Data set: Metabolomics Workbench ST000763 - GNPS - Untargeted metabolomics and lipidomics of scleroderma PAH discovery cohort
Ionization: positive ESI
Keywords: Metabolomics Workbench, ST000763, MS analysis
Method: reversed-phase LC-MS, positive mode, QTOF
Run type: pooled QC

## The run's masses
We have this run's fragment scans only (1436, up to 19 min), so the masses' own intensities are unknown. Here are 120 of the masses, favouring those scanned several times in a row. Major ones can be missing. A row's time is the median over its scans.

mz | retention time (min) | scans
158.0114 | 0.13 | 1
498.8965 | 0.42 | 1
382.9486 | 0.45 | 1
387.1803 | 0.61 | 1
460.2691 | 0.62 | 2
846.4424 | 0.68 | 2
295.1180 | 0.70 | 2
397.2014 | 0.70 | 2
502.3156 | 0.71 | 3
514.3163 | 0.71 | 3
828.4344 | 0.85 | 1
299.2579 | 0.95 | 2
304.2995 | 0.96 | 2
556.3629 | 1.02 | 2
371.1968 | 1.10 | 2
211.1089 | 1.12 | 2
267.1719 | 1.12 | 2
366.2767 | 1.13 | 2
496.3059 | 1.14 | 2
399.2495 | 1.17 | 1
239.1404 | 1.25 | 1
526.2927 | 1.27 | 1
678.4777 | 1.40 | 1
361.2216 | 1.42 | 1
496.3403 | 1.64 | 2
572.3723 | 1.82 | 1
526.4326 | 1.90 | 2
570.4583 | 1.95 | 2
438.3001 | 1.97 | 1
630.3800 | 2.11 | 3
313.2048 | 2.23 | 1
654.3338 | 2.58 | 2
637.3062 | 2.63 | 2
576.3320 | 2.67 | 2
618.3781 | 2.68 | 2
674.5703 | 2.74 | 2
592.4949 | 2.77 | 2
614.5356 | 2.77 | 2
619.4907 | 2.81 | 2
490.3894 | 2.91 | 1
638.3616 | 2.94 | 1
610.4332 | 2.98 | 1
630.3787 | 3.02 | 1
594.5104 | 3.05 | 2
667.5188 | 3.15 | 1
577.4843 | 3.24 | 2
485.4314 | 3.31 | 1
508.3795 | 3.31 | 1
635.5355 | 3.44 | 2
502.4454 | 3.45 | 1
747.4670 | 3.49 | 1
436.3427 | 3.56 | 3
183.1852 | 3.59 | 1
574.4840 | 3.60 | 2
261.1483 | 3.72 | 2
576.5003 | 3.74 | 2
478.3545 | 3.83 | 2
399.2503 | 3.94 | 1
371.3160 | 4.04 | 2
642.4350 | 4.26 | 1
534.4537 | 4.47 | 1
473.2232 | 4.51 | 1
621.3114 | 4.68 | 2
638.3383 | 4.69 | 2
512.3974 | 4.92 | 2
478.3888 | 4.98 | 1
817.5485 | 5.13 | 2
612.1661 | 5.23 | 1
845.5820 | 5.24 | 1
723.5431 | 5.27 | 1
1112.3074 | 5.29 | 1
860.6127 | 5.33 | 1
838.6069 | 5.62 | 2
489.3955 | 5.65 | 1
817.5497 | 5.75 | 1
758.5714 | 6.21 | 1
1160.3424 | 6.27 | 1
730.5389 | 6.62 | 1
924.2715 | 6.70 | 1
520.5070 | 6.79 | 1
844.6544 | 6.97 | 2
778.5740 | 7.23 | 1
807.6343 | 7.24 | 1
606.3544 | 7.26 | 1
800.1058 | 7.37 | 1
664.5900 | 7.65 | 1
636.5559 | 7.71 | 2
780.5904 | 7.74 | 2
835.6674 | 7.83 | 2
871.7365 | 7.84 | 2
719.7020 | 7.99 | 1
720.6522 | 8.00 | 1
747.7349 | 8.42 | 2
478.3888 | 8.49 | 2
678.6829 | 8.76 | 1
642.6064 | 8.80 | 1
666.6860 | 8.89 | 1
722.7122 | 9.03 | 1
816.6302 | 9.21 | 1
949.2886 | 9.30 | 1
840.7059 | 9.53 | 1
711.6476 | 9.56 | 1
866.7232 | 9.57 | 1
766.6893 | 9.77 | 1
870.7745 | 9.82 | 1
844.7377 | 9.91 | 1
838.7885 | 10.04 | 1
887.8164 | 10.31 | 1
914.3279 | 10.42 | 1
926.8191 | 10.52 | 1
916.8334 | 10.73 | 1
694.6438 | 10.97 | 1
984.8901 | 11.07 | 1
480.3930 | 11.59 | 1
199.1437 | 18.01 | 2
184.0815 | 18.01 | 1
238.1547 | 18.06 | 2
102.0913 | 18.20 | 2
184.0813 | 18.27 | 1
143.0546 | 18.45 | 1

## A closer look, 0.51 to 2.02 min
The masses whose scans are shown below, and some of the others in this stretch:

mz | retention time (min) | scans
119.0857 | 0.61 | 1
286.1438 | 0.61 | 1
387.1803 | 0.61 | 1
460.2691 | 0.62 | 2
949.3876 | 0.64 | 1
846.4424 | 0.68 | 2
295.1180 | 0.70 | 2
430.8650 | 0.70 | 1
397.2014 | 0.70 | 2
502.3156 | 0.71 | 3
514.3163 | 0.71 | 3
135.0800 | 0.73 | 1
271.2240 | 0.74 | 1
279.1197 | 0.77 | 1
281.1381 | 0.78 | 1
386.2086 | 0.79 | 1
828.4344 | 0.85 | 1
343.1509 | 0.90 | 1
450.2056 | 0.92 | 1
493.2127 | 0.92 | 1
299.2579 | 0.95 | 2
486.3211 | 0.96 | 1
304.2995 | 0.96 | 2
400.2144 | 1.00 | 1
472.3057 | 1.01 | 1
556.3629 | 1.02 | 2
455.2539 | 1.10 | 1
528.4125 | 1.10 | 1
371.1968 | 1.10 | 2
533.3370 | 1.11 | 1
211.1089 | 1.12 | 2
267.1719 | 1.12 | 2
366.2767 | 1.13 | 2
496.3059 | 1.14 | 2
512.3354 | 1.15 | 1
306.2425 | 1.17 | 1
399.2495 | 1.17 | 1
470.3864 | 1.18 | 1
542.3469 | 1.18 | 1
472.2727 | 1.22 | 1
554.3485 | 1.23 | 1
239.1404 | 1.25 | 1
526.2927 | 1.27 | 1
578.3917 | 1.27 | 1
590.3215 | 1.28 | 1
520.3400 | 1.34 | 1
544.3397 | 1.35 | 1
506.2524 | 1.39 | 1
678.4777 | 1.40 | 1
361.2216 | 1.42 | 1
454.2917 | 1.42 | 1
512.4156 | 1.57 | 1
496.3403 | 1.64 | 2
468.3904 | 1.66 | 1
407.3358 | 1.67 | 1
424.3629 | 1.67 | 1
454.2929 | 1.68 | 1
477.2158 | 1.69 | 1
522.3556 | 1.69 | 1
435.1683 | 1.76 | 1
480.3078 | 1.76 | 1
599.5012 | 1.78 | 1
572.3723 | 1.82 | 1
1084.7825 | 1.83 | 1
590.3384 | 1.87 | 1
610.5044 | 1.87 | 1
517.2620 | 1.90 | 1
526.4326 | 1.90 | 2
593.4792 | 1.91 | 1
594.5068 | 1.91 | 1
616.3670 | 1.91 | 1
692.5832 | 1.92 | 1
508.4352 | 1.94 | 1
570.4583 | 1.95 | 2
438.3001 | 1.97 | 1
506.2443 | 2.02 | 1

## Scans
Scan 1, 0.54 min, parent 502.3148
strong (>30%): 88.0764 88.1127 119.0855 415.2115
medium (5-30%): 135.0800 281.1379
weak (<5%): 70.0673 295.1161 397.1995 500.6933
Small ions: 119.0855 C9H11+, 88.1127 C5H14N+, 88.0764 C4H10NO+. Candidate ion formulas, none certain: C29H44NO6+ 0.34. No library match.

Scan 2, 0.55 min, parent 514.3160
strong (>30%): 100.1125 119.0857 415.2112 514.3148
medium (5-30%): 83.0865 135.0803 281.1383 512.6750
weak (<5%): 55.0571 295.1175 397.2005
Small ions: 119.0857 C9H11+, 100.1125 C6H14N+, 83.0865 C6H11+. Candidate ion formulas, none certain: C30H44NO6+ 0.46. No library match.

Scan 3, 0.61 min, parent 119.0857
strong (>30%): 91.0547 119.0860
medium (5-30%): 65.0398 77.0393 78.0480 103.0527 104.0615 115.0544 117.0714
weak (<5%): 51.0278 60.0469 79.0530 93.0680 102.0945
Tentative composition C9H11+. May be an in-source fragment. (p = 0.75).
Peaks:
  119.0860 precursor
  104.0615 C8H8+•
  91.0547 C7H7+ (C2H4 lost)
  77.0393 C6H5+ (C3H6 lost)

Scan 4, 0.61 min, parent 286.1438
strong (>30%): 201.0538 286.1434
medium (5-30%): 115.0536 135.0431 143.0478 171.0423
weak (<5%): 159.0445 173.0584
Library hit: Piperine; C17H19NO3; [M+H]+; O=C(C=CC=Cc1ccc2c(c1)OCO2)N1CCCCC1. Class: Alkaloids and derivatives.
Peaks:
  286.1434 precursor
  201.0538 C12H9O3+ (C5H11N lost)
  173.0584 C11H9O2+ (C6H11NO lost)
  159.0445 C10H7O2+ (C7H13NO lost)
  135.0431 C8H7O2+ (C9H13NO lost)
  115.0536 C9H7+ (C8H13NO3 lost)

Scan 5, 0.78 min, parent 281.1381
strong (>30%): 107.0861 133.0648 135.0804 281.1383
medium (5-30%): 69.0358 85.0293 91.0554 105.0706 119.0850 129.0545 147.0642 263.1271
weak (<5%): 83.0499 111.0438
The ion is C15H21O5+. (p = 0.99).
Peaks:
  281.1383 precursor
  263.1271 C15H19O4+ (H2O lost)
  147.0642 C6H11O4+ (C9H10O lost)
  135.0804 C9H11O+ (C6H10O4 lost)
  133.0648 C9H9O+ (C6H12O4 lost)
  129.0545 C6H9O3+ (C9H12O2 lost)
  119.0850 C9H11+ (C6H10O5 lost)
  111.0438 C6H7O2+ (C9H14O3 lost)
  107.0861 C8H11+ (C7H10O5 lost)
  105.0706 C8H9+ (C7H12O5 lost)
  91.0554 C7H7+ (C8H14O5 lost)
  85.0293 C4H5O2+ (C11H16O3 lost)
  83.0499 C5H7O+ (C10H14O4 lost)

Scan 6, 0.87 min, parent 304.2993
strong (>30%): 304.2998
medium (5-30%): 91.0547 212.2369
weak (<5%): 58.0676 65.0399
Benzododecinium, CCCCCCCCCCCC[N+](C)(C)Cc1ccccc1 or a close isomer (C21H38N, [M]+). (p = 0.95). Class: Benzene and substituted derivatives.
Peaks:
  304.2998 precursor
  212.2369 C14H30N+ (C7H8 lost)
  91.0547 C7H7+

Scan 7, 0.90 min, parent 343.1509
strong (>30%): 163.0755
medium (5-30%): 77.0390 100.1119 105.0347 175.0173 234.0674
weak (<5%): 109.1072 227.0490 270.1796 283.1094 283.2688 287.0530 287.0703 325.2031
Tentative composition C18H24NaO5+. A better scan would help confirm this. (p = 0.62).
Peaks:
  163.0755 C10H11O2+ (C8H13NaO3 lost)
  77.0390 C6H5+

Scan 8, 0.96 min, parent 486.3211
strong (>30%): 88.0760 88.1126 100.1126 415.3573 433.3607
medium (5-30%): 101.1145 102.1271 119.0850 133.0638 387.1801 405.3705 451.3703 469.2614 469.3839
Small ions: 119.0850 C9H11+, 102.1271 C6H16N+, 100.1126 C6H14N+, 88.1126 C5H14N+, 88.0760 C4H10NO+. No formula scored well. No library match.

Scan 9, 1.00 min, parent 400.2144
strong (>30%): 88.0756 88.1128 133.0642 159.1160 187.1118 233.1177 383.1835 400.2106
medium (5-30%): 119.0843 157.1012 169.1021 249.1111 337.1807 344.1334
The ion is C23H30NO5+. (p = 0.99).
Peaks:
  400.2106 precursor
  383.1835 C23H27O5+ (NH3 lost)
  337.1807 C22H25O3+ (CH5NO2 lost)
  249.1111 C14H17O4+ (C9H13NO lost)
  233.1177 C14H17O3+ (C9H13NO2 lost)
  187.1118 C13H15O+
  169.1021 C13H13+
  159.1160 C12H15+
  157.1012 C12H13+
  133.0642 C9H9O+

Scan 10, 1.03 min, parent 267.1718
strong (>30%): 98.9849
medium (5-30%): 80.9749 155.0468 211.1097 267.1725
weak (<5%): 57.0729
Best structure, with high confidence: Tributyl phosphate, CCCCOP(=O)(OCCCC)OCCCC (C12H27O4P, [M+H]+). (p = 0.92).
Chance of each structure for C12H27O4P [M+H]+:
  Tributyl phosphate, CCCCOP(=O)(OCCCC)OCCCC 92%
  none of these 8%
Peaks:
  267.1725 precursor
  211.1097 C8H20O4P+ (C4H8 lost)
  155.0468 C4H12O4P+ (C8H16 lost)
  98.9849 H4O4P+ (C12H24 lost)

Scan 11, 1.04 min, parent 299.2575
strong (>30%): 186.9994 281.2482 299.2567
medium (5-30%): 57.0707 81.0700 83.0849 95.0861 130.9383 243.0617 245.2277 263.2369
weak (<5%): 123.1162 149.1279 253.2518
C18H35O3+; most likely C18H34O3 as [M+H]+. No structure assigned. (p = 0.96). Class: Fatty Acyls.
Chance of each structure for C18H34O3 [M+H]+:
  10-Oxooctadecanoic acid, CCCCCCCCC(=O)CCCCCCCCC(=O)O 16%
  FA 18:1+1O, CCCCCCCCC1OC1CCCCCCCC(=O)O 7%
  9-Oxooctadecanoic acid, CCCCCCCCCC(=O)CCCCCCCC(=O)O 4%
  8-oxo-octadecanoic acid, CCCCCCCCCCC(=O)CCCCCCC(=O)O 4%
  none of these 69%
Peaks:
  299.2567 precursor
  281.2482 C18H33O2+ (H2O lost)
  263.2369 C18H31O+ (2 H2O lost)
  253.2518 C17H33O+ (CH2O2 lost)
  245.2277 C18H29+ (3 H2O lost)
  123.1162 C9H15+ (C9H20O3 lost)
  95.0861 C7H11+
  83.0849 C6H11+
  81.0700 C6H9+
  57.0707 C4H9+

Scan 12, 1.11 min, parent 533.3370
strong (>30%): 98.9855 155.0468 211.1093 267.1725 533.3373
Appears at about the same time as scan 10, and the two masses fit one molecule, C12H27O4P, as [M+H]+ there and [2M+H]+ here. So this ion is probably C24H55O8P2+.
Peaks:
  533.3373 precursor
  211.1093 C8H20O4P+
  155.0468 C4H12O4P+

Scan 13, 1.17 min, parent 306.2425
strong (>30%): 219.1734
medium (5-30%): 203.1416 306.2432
The ion is C19H32NO2+. (p = 0.99). Class: Benzene and substituted derivatives.
Peaks:
  306.2432 precursor
  219.1734 C15H23O+ (C4H9NO lost)
  203.1416 C14H19O+ (C5H13NO lost)

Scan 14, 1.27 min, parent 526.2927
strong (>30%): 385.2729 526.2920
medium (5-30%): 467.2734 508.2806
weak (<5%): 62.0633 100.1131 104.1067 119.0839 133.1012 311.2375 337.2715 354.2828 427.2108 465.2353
Level 3: LPE 22:6 | C27H44NO7P | [M+H]+.
Peaks:
  526.2920 precursor
  508.2806 C27H43NO6P+ (H2O lost)
  385.2729 C25H37O3+ (C2H8NO4P lost)
  311.2375 C22H31O+

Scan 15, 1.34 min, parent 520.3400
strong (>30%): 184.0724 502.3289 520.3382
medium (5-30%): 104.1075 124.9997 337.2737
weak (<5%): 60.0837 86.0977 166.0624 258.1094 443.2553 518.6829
[M+H]+ of LPC 18:2, C26H50NO7P (rule-based lipid annotation).
Peaks:
  520.3382 precursor
  502.3289 C26H49NO6P+ (H2O lost)
  443.2553 C23H40O6P+
  337.2737 C21H37O3+ (C5H14NO4P lost)
  258.1094 C8H21NO6P+
  184.0724 C5H15NO4P+
  166.0624 C5H13NO3P+
  124.9997 C2H6O4P+
  104.1075 C5H14NO+

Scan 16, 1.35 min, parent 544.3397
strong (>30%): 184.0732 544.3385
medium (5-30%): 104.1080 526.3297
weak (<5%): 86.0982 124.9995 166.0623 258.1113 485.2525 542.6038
[M+H]+ of LPC 20:4, C28H50NO7P (rule-based lipid annotation).
Peaks:
  544.3385 precursor
  526.3297 C28H49NO6P+ (H2O lost)
  184.0732 C5H15NO4P+
  124.9995 C2H6O4P+
  104.1080 C5H14NO+

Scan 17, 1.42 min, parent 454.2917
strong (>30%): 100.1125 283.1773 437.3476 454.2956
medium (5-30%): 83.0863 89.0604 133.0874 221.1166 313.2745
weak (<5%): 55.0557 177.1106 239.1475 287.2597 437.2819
Lipid: LPE 16:0 (C21H44NO7P, [M+H]+).
Peaks:
  454.2956 precursor
  313.2745 C19H37O3+ (C2H8NO4P lost)
  287.2597 C17H35O3+ (C4H10NO4P lost)
  221.1166 C13H17O3+
  133.0874 C9H11N+•
  100.1125 C6H14N+
  89.0604 C4H9O2+
  83.0863 C6H11+

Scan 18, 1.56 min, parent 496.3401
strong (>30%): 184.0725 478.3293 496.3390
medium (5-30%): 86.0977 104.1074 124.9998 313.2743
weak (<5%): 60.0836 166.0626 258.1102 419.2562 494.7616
[M+H]+ of LPC 16:0, C24H50NO7P (rule-based lipid annotation).
Peaks:
  496.3390 precursor
  478.3293 C24H49NO6P+ (H2O lost)
  419.2562 C21H40O6P+
  313.2743 C19H37O3+ (C5H14NO4P lost)
  258.1102 C8H21NO6P+
  184.0725 C5H15NO4P+
  166.0626 C5H13NO3P+
  124.9998 C2H6O4P+
  104.1074 C5H14NO+

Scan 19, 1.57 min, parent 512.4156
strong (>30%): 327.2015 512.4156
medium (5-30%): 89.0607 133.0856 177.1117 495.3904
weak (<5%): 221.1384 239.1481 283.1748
C26H58NO8+; most likely C26H54O8 as [M+NH4]+. No structure assigned. (p = 0.97). Class: Organooxygen compounds.
Chance of each structure for C26H54O8 [M+NH4]+:
  Dodecylheptaglycol, CCCCCCCCCCCCOCCOCCOCCOCCOCCOCCOCCO 18%
  CCCCCCCCCCC(C)OCCOCCOCCOCCOCCOCCOCCO (in silico) 7%
  CCCCCCCC(CCCC)OCCOCCOCCOCCOCCOCCOCCO 6%
  none of these 69%
Peaks:
  512.4156 precursor
  495.3904 C26H55O8+ (NH3 lost)
  327.2015 C14H31O8+ (C12H27N lost)
  283.1748 C12H27O7+
  221.1384 C10H21O5+
  177.1117 C8H17O4+
  133.0856 C6H13O3+
  89.0607 C4H9O2+

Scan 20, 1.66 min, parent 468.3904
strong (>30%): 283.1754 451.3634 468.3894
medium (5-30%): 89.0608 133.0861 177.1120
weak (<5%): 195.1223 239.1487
C24H54NO7+; most likely C24H50O7 as [M+NH4]+. No structure assigned. (p = 0.98). Class: Organooxygen compounds.
Chance of each structure for C24H50O7 [M+NH4]+:
  Hexaethylene glycol monododecyl ether, CCCCCCCCCCCCOCCOCCOCCOCCOCCOCCO 45%
  CCCCCCCCCCC(C)OCCOCCOCCOCCOCCOCCO (in silico) 4%
  CCCCCCCC(CCCC)OCCOCCOCCOCCOCCOCCO 3%
  none of these 48%
Peaks:
  468.3894 precursor
  451.3634 C24H51O7+ (NH3 lost)
  283.1754 C12H27O7+ (C12H27N lost)

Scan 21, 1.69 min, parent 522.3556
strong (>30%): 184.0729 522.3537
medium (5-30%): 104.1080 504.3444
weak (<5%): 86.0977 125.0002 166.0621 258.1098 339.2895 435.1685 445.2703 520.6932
LPC 18:1, C26H52NO7P, [M+H]+; lysophosphatidylcholine by its class-specific fragments.
Peaks:
  522.3537 precursor
  504.3444 C26H51NO6P+ (H2O lost)
  339.2895 C21H39O3+ (C5H14NO4P lost)
  184.0729 C5H15NO4P+
  125.0002 C2H6O4P+
  104.1080 C5H14NO+

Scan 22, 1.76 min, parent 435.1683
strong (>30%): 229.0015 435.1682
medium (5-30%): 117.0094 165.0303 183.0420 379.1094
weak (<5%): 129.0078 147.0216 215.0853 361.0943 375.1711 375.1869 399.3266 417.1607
C19H33O7P2+; most likely C19H32O7P2 as [M+H]+. No structure assigned. (p = 0.93). Class: Benzene and substituted derivatives.
Chance of each structure for C19H32O7P2 [M+H]+:
  CC(C)(C)c1ccc(OP2OCC(CO)(COP(O)O)CO2)c(C(C)(C)C)c1 (in silico) 20%
  none of these 80%
Peaks:
  435.1682 precursor
  417.1607 C19H31O6P2+ (H2O lost)
  379.1094 C15H25O7P2+ (C4H8 lost)
  361.0943 C15H23O6P2+ (C4H10O lost)
  229.0015 C5H11O6P2+
  215.0853 C17H11+
  165.0303 C5H10O4P+
  147.0216 C5H8O3P+

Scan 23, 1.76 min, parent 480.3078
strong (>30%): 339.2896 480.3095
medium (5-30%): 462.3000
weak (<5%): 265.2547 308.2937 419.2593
Lipid: LPE 18:1 (C23H46NO7P, [M+H]+).
Peaks:
  480.3095 precursor
  462.3000 C23H45NO6P+ (H2O lost)
  339.2896 C21H39O3+ (C2H8NO4P lost)
  308.2937 C20H38NO+ (C3H9O6P lost)

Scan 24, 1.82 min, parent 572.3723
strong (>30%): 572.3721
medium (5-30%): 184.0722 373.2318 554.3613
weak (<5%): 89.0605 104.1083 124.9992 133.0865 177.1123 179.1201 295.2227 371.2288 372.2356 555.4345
Level 3: LPC 22:4 | C30H54NO7P | [M+H]+.
Peaks:
  572.3721 precursor
  554.3613 C30H53NO6P+ (H2O lost)
  184.0722 C5H15NO4P+
  124.9992 C2H6O4P+

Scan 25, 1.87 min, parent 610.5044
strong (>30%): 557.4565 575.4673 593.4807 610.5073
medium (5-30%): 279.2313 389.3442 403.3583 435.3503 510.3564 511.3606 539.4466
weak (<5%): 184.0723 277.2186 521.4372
C36H68NO6+; most likely C36H64O6 as [M+NH4]+. No structure assigned. (p = 0.97).
Peaks:
  610.5073 precursor
  593.4807 C36H65O6+ (NH3 lost)
  575.4673 C36H63O5+ (H2O + NH3 lost)
  557.4565 C36H61O4+ (2 H2O + NH3 lost)
  539.4466 C36H59O3+
  521.4372 C36H57O2+
  403.3583 C27H47O2+
  389.3442 C26H45O2+
  279.2313 C18H31O2+

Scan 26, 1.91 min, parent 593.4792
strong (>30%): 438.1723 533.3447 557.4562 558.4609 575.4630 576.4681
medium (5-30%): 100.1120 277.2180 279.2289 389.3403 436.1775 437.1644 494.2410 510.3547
Comes out with scan 25, and together they fit one molecule, C36H64O6, as [M+NH4]+ there and [M+H]+ here. The ion is then C36H65O6+.
Peaks:
  575.4630 C36H63O5+ (H2O lost)
  558.4609 C36H62O4+•
  557.4562 C36H61O4+ (2 H2O lost)
  389.3403 C26H45O2+
  277.2180 C18H29O2+

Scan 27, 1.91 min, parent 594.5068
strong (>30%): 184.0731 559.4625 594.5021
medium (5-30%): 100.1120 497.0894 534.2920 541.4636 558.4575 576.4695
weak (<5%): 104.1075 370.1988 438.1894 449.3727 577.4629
Small ions: 104.1075 C5H14NO+, 100.1120 C6H14N+. No formula scored well. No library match.

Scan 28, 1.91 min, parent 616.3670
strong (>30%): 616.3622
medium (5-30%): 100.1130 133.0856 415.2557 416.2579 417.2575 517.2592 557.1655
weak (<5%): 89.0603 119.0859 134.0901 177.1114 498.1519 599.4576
Small ions: 119.0859 C9H11+, 100.1130 C6H14N+, 89.0603 C4H9O2+. No formula scored well. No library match.

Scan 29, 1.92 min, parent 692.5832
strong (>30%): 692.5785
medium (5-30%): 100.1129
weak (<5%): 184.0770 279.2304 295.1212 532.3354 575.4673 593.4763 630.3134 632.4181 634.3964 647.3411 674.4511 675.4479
Small ions: 100.1129 C6H14N+. Candidate ion formulas, none certain: C42H78NO6+ 0.32. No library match.

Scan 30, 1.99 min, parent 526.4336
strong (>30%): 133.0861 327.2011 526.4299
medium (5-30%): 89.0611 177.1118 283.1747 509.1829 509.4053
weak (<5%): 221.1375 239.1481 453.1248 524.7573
C27H60NO8+; most likely C27H56O8 as [M+NH4]+. No structure assigned. (p = 0.92). Class: Organooxygen compounds.
Peaks:
  526.4299 precursor
  509.4053 C27H57O8+ (NH3 lost)
  327.2011 C14H31O8+ (C13H29N lost)
  283.1747 C12H27O7+
  239.1481 C10H23O6+

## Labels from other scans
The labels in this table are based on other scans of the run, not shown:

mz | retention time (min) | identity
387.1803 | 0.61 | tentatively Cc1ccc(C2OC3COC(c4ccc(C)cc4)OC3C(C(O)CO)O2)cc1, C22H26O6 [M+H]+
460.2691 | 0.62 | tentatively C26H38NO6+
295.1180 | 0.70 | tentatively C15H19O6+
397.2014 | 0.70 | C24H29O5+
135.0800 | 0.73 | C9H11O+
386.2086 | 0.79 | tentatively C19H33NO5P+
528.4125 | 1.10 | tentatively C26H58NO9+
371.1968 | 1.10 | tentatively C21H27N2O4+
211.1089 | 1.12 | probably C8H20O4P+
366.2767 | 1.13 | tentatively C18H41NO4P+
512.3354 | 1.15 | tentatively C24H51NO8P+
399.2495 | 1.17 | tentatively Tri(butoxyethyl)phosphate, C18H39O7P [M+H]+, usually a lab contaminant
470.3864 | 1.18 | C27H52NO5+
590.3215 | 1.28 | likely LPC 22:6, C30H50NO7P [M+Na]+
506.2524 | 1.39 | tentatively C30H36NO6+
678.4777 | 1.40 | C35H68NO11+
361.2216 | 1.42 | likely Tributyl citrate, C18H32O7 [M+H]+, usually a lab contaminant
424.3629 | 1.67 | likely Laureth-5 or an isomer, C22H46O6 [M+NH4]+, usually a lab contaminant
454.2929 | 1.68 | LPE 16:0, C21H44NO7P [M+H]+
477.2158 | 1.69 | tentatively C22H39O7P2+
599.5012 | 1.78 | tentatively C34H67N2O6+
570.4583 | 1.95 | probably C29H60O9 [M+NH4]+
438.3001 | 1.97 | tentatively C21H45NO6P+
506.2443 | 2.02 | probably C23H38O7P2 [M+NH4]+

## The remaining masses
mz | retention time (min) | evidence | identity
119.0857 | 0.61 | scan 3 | tentatively C9H11+
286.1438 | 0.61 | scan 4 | putatively Piperine, C17H19NO3 [M+H]+
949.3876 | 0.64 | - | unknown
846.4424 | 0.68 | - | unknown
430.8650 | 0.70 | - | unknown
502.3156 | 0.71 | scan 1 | unknown
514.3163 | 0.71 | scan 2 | unknown
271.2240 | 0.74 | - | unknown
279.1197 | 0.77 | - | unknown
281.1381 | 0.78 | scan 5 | C15H21O5+
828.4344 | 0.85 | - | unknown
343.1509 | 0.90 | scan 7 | tentatively C18H24NaO5+
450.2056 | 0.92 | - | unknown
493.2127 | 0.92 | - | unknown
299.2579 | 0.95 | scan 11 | probably C18H34O3 [M+H]+
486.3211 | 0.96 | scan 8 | unknown
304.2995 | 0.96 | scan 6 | Benzododecinium or an isomer, C21H38N [M]+, usually a lab contaminant
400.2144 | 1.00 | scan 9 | C23H30NO5+
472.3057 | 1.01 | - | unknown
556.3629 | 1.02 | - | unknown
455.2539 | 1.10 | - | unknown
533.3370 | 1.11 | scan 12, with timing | probably [2M+H]+ of the molecule that gives 267.1719 (Tributyl phosphate), usually a lab contaminant
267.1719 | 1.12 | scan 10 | Tributyl phosphate, C12H27O4P [M+H]+, usually a lab contaminant
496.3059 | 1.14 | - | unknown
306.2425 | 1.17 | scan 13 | C19H32NO2+
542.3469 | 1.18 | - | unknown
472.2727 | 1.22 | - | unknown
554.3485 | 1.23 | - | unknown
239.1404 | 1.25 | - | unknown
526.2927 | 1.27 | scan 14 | LPE 22:6, C27H44NO7P [M+H]+
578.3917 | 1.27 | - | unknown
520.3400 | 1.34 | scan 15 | LPC 18:2, C26H50NO7P [M+H]+
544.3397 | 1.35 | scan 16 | LPC 20:4, C28H50NO7P [M+H]+
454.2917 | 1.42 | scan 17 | LPE 16:0, C21H44NO7P [M+H]+
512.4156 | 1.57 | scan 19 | probably C26H54O8 [M+NH4]+, in a PEG-type series, so probably a contaminant
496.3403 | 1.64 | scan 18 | LPC 16:0, C24H50NO7P [M+H]+
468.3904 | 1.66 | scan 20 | probably C24H50O7 [M+NH4]+, in a PEG-type series, so probably a contaminant
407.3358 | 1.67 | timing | probably [M+H]+ of the molecule that gives 424.3629 (likely Laureth-5 or an isomer), usually a lab contaminant
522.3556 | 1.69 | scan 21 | LPC 18:1, C26H52NO7P [M+H]+
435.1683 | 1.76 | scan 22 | probably C19H32O7P2 [M+H]+
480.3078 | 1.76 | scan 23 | LPE 18:1, C23H46NO7P [M+H]+
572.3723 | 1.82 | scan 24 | LPC 22:4, C30H54NO7P [M+H]+
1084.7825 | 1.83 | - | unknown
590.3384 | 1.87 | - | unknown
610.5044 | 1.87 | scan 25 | probably C36H64O6 [M+NH4]+
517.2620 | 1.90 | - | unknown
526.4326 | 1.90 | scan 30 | probably C27H56O8 [M+NH4]+
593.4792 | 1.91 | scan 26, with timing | probably [M+H]+ of the molecule that gives 610.5044 (C36H64O6)
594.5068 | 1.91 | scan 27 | unknown
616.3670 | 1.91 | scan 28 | unknown
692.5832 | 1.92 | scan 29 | unknown
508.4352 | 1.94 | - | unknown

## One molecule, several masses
- At 1.12 min, 2 masses probably come from one molecule, Tributyl phosphate (C12H27O4P), usually a lab contaminant: 267.1719 [M+H]+ and 533.3370 [2M+H]+.
- At 1.67 min, 2 masses probably come from one molecule, likely Laureth-5 or an isomer (C22H46O6), usually a lab contaminant: 424.3629 [M+NH4]+ and 407.3358 [M+H]+.
- At 1.87 min, 2 masses probably come from one molecule, C36H64O6: 610.5044 [M+NH4]+ and 593.4792 [M+H]+.